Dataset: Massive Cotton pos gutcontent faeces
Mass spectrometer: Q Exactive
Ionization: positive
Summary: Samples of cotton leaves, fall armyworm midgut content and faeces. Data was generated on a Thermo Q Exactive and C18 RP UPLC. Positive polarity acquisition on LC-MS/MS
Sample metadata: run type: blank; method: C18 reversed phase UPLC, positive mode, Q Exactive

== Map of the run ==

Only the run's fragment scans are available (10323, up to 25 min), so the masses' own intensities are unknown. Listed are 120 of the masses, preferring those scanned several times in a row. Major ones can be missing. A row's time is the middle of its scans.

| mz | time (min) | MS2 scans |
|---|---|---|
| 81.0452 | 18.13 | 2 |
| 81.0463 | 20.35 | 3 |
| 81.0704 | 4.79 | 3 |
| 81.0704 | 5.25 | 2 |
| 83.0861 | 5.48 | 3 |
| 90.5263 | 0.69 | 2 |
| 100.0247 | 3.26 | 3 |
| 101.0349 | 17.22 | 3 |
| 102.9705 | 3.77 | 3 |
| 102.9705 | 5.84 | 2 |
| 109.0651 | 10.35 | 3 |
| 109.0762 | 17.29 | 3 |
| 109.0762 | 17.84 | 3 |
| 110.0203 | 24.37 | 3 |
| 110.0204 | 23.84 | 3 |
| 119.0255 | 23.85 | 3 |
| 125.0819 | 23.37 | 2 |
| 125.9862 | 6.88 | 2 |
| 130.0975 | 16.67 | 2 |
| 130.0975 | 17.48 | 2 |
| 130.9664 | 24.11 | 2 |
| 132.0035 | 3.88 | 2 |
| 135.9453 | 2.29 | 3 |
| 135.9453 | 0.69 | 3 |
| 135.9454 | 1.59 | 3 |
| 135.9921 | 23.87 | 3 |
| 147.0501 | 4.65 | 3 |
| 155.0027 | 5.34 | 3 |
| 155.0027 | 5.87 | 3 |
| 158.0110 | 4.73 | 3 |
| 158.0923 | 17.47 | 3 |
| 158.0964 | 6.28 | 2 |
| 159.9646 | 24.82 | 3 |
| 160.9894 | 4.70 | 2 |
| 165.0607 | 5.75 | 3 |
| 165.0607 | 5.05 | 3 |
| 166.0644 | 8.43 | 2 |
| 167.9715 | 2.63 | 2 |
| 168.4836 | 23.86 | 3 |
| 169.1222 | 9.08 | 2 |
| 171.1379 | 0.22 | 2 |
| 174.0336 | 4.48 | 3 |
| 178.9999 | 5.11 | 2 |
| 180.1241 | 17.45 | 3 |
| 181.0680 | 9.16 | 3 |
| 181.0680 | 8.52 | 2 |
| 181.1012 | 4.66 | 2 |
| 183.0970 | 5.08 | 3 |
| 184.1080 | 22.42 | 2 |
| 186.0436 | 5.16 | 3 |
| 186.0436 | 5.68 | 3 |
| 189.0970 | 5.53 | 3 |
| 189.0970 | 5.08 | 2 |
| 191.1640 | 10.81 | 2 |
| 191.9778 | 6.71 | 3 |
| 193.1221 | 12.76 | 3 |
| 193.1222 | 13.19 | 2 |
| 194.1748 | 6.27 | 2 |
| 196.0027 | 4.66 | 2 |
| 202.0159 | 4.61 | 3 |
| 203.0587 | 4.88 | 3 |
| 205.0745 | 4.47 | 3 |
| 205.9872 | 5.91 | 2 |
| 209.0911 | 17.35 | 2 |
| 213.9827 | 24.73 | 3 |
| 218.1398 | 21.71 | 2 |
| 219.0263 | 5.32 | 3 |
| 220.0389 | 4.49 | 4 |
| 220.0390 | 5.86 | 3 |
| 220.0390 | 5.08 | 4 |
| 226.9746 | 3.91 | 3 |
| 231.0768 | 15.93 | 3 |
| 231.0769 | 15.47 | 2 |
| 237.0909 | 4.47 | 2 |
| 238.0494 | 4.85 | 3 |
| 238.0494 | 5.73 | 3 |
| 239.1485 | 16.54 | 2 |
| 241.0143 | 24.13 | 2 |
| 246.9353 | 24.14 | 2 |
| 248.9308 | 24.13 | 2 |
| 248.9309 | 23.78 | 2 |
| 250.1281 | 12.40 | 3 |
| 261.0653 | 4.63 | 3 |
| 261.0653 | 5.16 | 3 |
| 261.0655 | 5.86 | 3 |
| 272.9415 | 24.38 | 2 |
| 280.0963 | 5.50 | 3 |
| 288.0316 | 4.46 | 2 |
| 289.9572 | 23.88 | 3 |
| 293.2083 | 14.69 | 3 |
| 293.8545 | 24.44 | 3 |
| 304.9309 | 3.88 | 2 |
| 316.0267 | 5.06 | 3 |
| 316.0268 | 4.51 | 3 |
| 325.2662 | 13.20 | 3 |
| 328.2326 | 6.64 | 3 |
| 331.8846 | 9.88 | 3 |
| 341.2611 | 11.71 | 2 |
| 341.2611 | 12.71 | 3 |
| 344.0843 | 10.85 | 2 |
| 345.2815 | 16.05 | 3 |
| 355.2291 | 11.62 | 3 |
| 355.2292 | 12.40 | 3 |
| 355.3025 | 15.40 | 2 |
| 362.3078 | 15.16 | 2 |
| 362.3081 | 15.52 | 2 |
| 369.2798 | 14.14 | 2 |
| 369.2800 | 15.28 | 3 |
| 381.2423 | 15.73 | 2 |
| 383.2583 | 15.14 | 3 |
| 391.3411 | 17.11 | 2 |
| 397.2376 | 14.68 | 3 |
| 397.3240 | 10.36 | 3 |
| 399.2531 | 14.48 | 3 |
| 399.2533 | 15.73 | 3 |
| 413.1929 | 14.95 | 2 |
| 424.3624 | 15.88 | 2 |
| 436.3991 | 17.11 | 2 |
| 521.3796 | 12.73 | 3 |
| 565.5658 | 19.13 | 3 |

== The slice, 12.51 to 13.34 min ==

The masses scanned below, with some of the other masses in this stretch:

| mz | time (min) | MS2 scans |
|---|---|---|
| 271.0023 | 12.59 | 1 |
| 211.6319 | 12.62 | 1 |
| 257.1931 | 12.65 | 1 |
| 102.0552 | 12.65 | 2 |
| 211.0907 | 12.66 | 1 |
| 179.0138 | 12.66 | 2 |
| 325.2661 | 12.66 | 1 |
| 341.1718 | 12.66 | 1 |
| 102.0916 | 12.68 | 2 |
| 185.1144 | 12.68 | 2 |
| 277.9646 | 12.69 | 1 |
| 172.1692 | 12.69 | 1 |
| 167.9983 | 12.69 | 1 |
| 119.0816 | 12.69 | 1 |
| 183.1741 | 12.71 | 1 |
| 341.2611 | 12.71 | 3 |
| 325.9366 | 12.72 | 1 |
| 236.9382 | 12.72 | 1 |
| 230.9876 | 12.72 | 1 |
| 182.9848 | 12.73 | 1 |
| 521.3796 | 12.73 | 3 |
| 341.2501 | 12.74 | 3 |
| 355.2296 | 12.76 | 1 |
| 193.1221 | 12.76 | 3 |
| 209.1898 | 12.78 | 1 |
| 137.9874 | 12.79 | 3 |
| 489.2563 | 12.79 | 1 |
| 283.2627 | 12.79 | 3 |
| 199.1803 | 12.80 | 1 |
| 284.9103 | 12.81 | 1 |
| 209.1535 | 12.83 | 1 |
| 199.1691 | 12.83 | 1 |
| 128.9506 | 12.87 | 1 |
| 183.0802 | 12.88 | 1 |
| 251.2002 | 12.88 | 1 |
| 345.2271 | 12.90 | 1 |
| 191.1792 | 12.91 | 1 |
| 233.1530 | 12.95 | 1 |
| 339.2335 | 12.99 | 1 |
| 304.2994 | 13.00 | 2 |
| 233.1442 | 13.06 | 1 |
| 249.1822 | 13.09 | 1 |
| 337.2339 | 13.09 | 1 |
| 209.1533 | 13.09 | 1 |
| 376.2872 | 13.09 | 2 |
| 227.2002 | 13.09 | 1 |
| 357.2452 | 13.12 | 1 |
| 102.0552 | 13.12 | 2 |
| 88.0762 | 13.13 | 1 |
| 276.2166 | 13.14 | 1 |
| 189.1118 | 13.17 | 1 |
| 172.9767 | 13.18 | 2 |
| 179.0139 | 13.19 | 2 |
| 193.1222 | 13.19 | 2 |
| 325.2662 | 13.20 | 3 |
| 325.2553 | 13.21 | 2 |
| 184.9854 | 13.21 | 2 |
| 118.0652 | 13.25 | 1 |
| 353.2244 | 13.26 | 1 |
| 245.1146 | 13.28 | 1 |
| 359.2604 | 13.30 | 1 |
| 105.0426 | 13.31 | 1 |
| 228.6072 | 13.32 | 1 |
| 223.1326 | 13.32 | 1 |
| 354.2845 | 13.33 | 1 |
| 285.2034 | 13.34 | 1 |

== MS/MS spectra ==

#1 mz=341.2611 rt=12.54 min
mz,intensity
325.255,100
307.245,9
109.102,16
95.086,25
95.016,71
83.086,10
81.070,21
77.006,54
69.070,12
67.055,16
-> Low-mass fragments fit 109.102 C8H13+, 95.086 C7H11+, 83.086 C6H11+, 81.070 C6H9+, 69.070 C5H9+, 67.055 C5H7+. No confident formula. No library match.

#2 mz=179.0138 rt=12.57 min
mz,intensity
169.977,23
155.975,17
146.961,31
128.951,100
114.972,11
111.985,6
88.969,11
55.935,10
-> Reads as inorganic or metal-containing ion. (p = 0.80)

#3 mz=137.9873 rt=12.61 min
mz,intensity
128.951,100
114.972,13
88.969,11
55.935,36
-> Reads as inorganic or metal-containing ion. (p = 0.80)

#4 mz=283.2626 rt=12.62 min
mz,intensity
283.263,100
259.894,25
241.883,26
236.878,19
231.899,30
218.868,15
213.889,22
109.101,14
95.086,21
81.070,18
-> Best ion formula, uncertain: C18H35O2+.

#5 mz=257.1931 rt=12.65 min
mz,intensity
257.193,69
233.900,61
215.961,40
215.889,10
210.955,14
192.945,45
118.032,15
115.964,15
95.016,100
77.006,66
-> No confident formula. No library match.

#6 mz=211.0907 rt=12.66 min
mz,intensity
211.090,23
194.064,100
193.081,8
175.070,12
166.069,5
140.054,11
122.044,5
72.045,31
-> Neutral losses: NH3 to 194.064. Formula candidates: C10H15N2OS+, score 0.62. The first would be C10H14N2OS as [M+H]+. Under C10H15N2OS+: fragment formulas: 194.064 C10H12NOS+, 193.081 C10H13N2S+, 166.069 C9H12NS+, 140.054 C7H10NS+, 72.045 C3H6NO+. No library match.

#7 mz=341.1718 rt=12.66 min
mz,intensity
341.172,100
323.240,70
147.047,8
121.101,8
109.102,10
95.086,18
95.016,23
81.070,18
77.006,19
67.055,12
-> Likely formula C19H26O4 ([M+Na]+, ion C19H26NaO4+).

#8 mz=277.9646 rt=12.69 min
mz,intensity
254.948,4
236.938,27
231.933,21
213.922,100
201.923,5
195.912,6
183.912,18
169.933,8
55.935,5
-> Reads as inorganic or metal-containing ion. (p = 0.80)

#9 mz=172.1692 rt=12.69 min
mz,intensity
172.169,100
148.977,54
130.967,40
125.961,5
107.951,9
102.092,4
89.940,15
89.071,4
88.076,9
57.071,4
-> Likely formula C10H21NO ([M+H]+, ion C10H22NO+).

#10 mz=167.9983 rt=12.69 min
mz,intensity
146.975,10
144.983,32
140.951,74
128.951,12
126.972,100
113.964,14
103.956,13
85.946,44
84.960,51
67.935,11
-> Reads as inorganic or metal-containing ion. (p = 0.80)

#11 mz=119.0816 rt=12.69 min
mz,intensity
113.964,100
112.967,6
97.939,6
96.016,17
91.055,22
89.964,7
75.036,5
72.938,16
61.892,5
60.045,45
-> Best ion formula, uncertain: C4H11N2O2+. Much of the strong signal is not assigned to this ion.

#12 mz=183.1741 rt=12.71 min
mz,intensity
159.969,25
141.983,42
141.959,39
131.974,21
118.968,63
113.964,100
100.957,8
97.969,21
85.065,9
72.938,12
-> Likely formula C12H22O ([M+H]+, ion C12H23O+). Much of the strong signal is not assigned to this ion.

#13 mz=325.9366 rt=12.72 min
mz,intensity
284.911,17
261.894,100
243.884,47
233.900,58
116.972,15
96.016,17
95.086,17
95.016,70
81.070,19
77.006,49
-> Reads as inorganic or metal-containing ion. This scan alone may not settle the call. (p = 0.78)

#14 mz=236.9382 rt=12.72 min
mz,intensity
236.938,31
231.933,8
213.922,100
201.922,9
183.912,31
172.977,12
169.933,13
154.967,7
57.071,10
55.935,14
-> Reads as inorganic or metal-containing ion. (p = 0.80)

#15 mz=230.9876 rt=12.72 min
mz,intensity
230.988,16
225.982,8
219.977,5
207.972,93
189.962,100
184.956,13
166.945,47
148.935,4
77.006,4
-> Reads as inorganic or metal-containing ion. (p = 0.80)

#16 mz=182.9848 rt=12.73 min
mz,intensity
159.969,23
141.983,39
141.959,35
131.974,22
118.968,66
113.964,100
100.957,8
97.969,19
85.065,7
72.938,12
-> Likely iron adduct ion: FeC5H7N2O2+. (p = 0.93)

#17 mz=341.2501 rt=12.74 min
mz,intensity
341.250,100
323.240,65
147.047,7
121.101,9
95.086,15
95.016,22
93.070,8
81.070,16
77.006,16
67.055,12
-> Neutral losses: H2O to 323.240. Low-mass fragments fit 121.101 C9H13+, 95.086 C7H11+, 93.070 C7H9+, 81.070 C6H9+, 67.055 C5H7+. No confident formula. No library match.

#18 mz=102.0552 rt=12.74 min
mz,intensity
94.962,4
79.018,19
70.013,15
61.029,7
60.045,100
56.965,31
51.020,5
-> The ion is C4H8NO2+. (p = 0.99).
Fragment ions:
60.045 = C2H6NO+ loss of C2H2O
61.029 = C2H5O2+ loss of C2H3N

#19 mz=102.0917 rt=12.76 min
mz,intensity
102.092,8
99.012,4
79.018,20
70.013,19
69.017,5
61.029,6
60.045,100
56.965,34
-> Neutral losses: C3H6 to 60.045. Low-mass fragments fit 60.045 C2H6NO+. No confident formula. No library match.

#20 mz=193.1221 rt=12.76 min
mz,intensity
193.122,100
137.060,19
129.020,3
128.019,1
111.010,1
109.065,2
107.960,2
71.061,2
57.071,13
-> Likely formula C12H16O2 ([M+H]+, ion C12H17O2+). (p = 0.94).
Chance of each structure for C12H16O2 [M+H]+:
3-tert-butyl-4-methoxybenzaldehyde, COc1ccc(C=O)cc1C(C)(C)C (0.10)
5-tert-butyl-2-methoxybenzaldehyde, COc1ccc(C(C)(C)C)cc1C=O (0.05)
none of these (0.85)
Fragment ions:
57.071 = C4H9+ loss of C8H8O2
109.065 = C7H9O+ loss of C5H8O
137.060 = C8H9O2+ loss of C4H8
193.122 = C12H17O2+ precursor

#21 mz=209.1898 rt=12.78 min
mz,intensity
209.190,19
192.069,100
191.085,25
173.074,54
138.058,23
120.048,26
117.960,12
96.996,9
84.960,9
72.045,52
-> Best ion formula, uncertain: C14H25O+. Another ion of the same compound would help confirm this. Much of the strong signal is not assigned to this ion.

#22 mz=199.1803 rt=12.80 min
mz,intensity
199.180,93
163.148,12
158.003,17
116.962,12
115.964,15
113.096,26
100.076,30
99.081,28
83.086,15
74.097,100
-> Likely formula C11H22N2O ([M+H]+, ion C11H23N2O+). (p = 0.82).
Chance of each structure for C11H22N2O [M+H]+:
3-cyclohexyl-1,1-diethylurea, CCN(CC)C(=O)NC1CCCCC1 (0.20)
1-butyl-3-cyclohexylurea, CCCCNC(=O)NC1CCCCC1 (0.04)
3-[(E)-2,3-dimethylbut-1-enyl]-1,1-diethylurea, CCN(CC)C(=O)NC=C(C)C(C)C (0.04)
none of these (0.72)
Fragment ions:
74.097 = C4H12N+ loss of C7H11NO
83.086 = C6H11+ loss of C5H12N2O
99.081 = C6H11O+ loss of C5H12N2
100.076 = C5H10NO+ loss of C6H13N
113.096 = C7H13O+ loss of C4H10N2
199.180 = C11H23N2O+ precursor

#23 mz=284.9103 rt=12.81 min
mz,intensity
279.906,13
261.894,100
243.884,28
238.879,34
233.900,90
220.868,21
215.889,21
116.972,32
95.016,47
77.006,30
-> Reads as inorganic or metal-containing ion. (p = 0.80)

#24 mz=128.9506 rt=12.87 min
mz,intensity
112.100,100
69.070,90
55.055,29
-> Best ion formula, uncertain: C2H3Cl2O2+.

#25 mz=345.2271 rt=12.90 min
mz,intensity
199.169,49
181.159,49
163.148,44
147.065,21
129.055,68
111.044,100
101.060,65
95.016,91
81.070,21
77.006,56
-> Neutral losses: C6H10O4 to 199.169. Low-mass fragments fit 163.148 C12H19+, 129.055 C6H9O3+, 111.044 C6H7O2+, 101.060 C5H9O2+, 81.070 C6H9+. No confident formula. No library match.

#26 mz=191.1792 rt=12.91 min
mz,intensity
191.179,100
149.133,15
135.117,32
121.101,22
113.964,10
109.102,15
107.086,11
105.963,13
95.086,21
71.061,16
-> The ion is C14H23+. (p = 1.00).
Fragment ions:
95.086 = C7H11+ loss of C7H12
107.086 = C8H11+ loss of C6H12
109.102 = C8H13+ loss of C6H10
121.101 = C9H13+ loss of C5H10
135.117 = C10H15+ loss of C4H8
149.133 = C11H17+ loss of C3H6
191.179 = C14H23+ precursor

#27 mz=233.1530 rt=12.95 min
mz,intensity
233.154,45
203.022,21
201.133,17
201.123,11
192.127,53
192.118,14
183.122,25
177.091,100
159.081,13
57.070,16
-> Best ion formula, uncertain: C15H21O2+.

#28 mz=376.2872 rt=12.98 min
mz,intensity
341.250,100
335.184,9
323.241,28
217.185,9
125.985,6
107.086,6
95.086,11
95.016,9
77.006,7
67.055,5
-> Best ion formula, uncertain: C20H42NO3S+.

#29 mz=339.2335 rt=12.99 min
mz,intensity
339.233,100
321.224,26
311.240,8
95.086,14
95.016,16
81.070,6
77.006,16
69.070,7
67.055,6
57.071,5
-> Neutral losses: H2O to 321.224, CO to 311.240. Formula candidates: C20H35O2S+, score 0.73. Under C20H35O2S+: fragment formulas: 321.224 C20H33OS+, 311.240 C19H35OS+, 95.086 C7H11+, 95.016 C2H7O2S+, 81.070 C6H9+, 77.006 C2H5OS+, 69.070 C5H9+, 67.055 C5H7+, 57.071 C4H9+. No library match.

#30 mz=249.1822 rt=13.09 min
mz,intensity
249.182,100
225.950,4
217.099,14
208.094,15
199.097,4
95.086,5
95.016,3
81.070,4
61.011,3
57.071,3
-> The ion is C14H26NaO2+. Another ion of the same compound would help confirm this.

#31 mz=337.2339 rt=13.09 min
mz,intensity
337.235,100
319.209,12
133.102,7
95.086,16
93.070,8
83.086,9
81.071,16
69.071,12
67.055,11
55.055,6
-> Best ion formula, uncertain: C18H34NaO4+. (p = 0.53).
Fragment ions:
55.055 = C4H7+
67.055 = C5H7+
69.071 = C5H9+
81.071 = C6H9+
83.086 = C6H11+
93.070 = C7H9+
95.086 = C7H11+
133.102 = C10H13+
337.235 = C18H34NaO4+ precursor

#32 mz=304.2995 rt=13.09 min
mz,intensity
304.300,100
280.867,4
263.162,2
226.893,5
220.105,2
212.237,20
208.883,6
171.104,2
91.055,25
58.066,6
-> Benzododecinium, CCCCCCCCCCCC[N+](C)(C)Cc1ccccc1 or a close isomer (C21H38N, [M]+). (p = 0.96). Class: Benzene and substituted derivatives.
Fragment ions:
58.066 = C3H8N+
91.055 = C7H7+
212.237 = C14H30N+ loss of C7H8
304.300 = C21H38N+ precursor

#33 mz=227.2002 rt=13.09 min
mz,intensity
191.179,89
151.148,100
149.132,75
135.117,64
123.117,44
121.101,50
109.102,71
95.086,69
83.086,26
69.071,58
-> Likely formula C14H26O2 ([M+H]+, ion C14H27O2+). (p = 0.94).
Fragment ions:
69.071 = C5H9+ loss of C9H18O2
83.086 = C6H11+ loss of C8H16O2
95.086 = C7H11+ loss of C7H16O2
109.102 = C8H13+ loss of C6H14O2
121.101 = C9H13+
123.117 = C9H15+ loss of C5H12O2
149.132 = C11H17+
151.148 = C11H19+ loss of C3H8O2
191.179 = C14H23+ loss of 2 H2O

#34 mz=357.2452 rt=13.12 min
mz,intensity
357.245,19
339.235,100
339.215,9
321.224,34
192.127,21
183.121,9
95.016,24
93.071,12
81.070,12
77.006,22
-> Neutral losses: H2O to 339.235, 2 H2O to 321.224. Formula candidates: C20H37O3S+, score 0.61. Under C20H37O3S+: assigned product ions: 339.235 C20H35O2S+, 321.224 C20H33OS+, 183.121 C11H19S+, 95.016 C2H7O2S+, 93.071 C7H9+, 81.070 C6H9+, 77.006 C2H5OS+. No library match.

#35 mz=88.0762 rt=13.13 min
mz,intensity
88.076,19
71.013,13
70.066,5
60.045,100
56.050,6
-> Likely formula C4H9NO ([M+H]+, ion C4H10NO+). (p = 0.78).
Chance of each structure for C4H9NO [M+H]+:
N-ethylacetamide, CCNC(C)=O (0.27)
Butyramide, CCCC(N)=O (0.08)
none of these (0.65)
Fragment ions:
56.050 = C3H6N+ loss of CH4O
60.045 = C2H6NO+ loss of C2H4
70.066 = C4H8N+ loss of H2O
88.076 = C4H10NO+ precursor

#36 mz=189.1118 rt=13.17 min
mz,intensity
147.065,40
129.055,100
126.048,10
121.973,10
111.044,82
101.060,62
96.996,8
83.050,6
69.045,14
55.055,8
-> Likely formula C9H16O4 ([M+H]+, ion C9H17O4+). (p = 0.97).
Chance of each structure for C9H16O4 [M+H]+:
6-oxo-6-propoxyhexanoic acid, CCCOC(=O)CCCCC(=O)O (0.23)
propyl 2,3-dihydroxy-4-methylpent-3-enoate, CCCOC(=O)C(O)C(O)=C(C)C (0.06)
none of these (0.71)
Fragment ions:
55.055 = C4H7+ loss of C5H10O4
83.050 = C5H7O+ loss of C4H10O3
101.060 = C5H9O2+ loss of C4H8O2
111.044 = C6H7O2+
129.055 = C6H9O3+ loss of C3H8O
147.065 = C6H11O4+ loss of C3H6

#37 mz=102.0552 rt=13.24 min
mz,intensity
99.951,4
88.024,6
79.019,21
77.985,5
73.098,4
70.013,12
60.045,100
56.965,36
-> The ion is C4H8NO2+. (p = 0.99).
Fragment ions:
60.045 = C2H6NO+ loss of C2H2O

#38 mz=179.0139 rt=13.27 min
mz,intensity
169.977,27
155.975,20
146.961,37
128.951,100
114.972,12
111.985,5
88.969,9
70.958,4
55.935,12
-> Reads as inorganic or metal-containing ion. (p = 0.80)

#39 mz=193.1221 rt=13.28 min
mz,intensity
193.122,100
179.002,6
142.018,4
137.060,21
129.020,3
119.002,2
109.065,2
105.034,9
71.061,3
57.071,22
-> Likely formula C12H16O2 ([M+H]+, ion C12H17O2+). (p = 0.82).
Fragment ions:
57.071 = C4H9+ loss of C8H8O2
105.034 = C7H5O+ loss of C5H12O
109.065 = C7H9O+ loss of C5H8O
137.060 = C8H9O2+ loss of C4H8
193.122 = C12H17O2+ precursor

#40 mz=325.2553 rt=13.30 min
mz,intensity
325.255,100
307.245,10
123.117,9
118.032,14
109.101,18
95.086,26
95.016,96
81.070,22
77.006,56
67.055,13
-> Best ion formula, uncertain: C20H37OS+. Another ion of the same compound would help confirm this. (p = 0.61).
Fragment ions:
67.055 = C5H7+
77.006 = C2H5OS+
81.070 = C6H9+
95.086 = C7H11+
109.101 = C8H13+
123.117 = C9H15+
325.255 = C20H37OS+ precursor

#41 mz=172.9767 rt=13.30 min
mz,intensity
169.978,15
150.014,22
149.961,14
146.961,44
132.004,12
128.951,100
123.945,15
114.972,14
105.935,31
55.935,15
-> Reads as inorganic or metal-containing ion. (p = 0.80)

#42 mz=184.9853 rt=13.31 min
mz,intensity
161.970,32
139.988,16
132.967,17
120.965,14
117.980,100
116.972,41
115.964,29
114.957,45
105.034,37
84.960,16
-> Reads as inorganic or metal-containing ion. (p = 0.80)

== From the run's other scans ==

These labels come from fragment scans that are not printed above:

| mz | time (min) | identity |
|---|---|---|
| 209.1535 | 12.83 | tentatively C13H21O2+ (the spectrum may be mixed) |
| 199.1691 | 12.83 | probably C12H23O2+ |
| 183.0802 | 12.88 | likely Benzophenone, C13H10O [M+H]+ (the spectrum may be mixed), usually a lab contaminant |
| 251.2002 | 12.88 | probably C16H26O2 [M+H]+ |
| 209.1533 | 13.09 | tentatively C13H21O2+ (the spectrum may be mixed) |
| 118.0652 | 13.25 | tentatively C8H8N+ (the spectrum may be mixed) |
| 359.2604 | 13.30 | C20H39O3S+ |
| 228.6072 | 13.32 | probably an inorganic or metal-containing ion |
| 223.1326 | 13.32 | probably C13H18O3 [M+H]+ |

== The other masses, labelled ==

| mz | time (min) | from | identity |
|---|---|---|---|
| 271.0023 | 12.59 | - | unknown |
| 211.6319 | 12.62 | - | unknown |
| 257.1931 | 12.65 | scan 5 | unknown |
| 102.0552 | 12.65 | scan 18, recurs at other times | C4H8NO2+ (perhaps background, or a peak's tail) |
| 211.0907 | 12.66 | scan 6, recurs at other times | unknown (perhaps background, or a peak's tail) |
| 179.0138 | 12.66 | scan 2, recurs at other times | probably an inorganic or metal-containing ion (perhaps background, or a peak's tail) |
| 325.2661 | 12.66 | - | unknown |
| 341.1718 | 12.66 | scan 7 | probably C19H26O4 [M+Na]+ |
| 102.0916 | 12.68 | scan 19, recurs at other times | unknown (perhaps background, or a peak's tail) |
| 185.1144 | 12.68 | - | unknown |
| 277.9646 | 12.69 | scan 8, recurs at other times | probably an inorganic or metal-containing ion (perhaps background, or a peak's tail) |
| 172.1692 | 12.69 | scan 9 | probably C10H21NO [M+H]+ |
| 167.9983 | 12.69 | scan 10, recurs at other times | probably an inorganic or metal-containing ion (perhaps background, or a peak's tail) |
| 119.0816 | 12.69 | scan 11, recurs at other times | tentatively C4H11N2O2+ (the spectrum may be mixed) (perhaps background, or a peak's tail) |
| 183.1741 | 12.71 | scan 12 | probably C12H22O [M+H]+ (the spectrum may be mixed) |
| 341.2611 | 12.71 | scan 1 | unknown |
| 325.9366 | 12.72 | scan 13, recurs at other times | probably an inorganic or metal-containing ion (perhaps background, or a peak's tail) |
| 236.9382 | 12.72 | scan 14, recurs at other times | probably an inorganic or metal-containing ion (perhaps background, or a peak's tail) |
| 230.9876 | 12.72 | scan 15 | probably an inorganic or metal-containing ion |
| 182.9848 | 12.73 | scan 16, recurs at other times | probably an iron adduct ion (perhaps background, or a peak's tail) |
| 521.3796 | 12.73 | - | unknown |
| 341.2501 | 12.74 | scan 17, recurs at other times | unknown (perhaps background, or a peak's tail) |
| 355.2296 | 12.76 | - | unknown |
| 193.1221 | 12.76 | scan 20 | probably C12H16O2 [M+H]+ |
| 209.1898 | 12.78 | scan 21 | tentatively C14H25O+ (the spectrum may be mixed) |
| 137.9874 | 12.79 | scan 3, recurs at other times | probably an inorganic or metal-containing ion (perhaps background, or a peak's tail) |
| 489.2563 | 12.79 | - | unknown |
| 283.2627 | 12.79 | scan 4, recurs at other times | tentatively C18H35O2+ (perhaps background, or a peak's tail) |
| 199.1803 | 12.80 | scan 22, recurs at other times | probably C11H22N2O [M+H]+ (perhaps background, or a peak's tail) |
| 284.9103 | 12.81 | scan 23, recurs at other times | probably an inorganic or metal-containing ion (perhaps background, or a peak's tail) |
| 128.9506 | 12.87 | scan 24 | tentatively C2H3Cl2O2+ |
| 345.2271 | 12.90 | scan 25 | unknown |
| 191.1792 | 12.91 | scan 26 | C14H23+ |
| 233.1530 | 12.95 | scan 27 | tentatively C15H21O2+ |
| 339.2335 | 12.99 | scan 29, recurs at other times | unknown (perhaps background, or a peak's tail) |
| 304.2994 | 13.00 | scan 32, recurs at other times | Benzododecinium or an isomer, C21H38N [M]+, usually a lab contaminant (perhaps background, or a peak's tail) |
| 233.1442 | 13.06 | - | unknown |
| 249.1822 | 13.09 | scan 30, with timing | probably [M+Na]+ of the molecule that gives 227.2002 (C14H26O2) |
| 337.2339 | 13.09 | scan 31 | tentatively C18H34NaO4+ |
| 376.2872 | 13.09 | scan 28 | tentatively C20H42NO3S+ |
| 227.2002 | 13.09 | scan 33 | probably C14H26O2 [M+H]+ |
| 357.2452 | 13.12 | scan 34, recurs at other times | unknown (perhaps background, or a peak's tail) |
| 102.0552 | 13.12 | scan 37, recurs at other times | C4H8NO2+ (perhaps background, or a peak's tail) |
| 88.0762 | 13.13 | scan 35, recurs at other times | probably C4H9NO [M+H]+ (perhaps background, or a peak's tail) |
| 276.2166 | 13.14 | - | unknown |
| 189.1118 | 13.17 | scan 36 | probably C9H16O4 [M+H]+ |
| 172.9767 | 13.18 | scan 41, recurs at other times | probably an inorganic or metal-containing ion (perhaps background, or a peak's tail) |
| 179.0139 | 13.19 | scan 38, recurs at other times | probably an inorganic or metal-containing ion (perhaps background, or a peak's tail) |
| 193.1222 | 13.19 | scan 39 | probably C12H16O2 [M+H]+ |
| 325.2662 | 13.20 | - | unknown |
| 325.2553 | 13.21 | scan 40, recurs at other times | tentatively C20H37OS+ (perhaps background, or a peak's tail) |
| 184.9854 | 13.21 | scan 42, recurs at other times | probably an inorganic or metal-containing ion (perhaps background, or a peak's tail) |
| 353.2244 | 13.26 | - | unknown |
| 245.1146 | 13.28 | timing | probably [M+Na]+ of the molecule that gives 223.1326 (C13H18O3) |
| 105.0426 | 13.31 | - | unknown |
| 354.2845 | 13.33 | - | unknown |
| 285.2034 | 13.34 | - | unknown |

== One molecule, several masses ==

- At 13.09 min, 2 masses probably come from one molecule, C14H26O2: 227.2002 [M+H]+ and 249.1822 [M+Na]+.
- At 13.32 min, 2 masses probably come from one molecule, C13H18O3: 223.1326 [M+H]+ and 245.1146 [M+Na]+.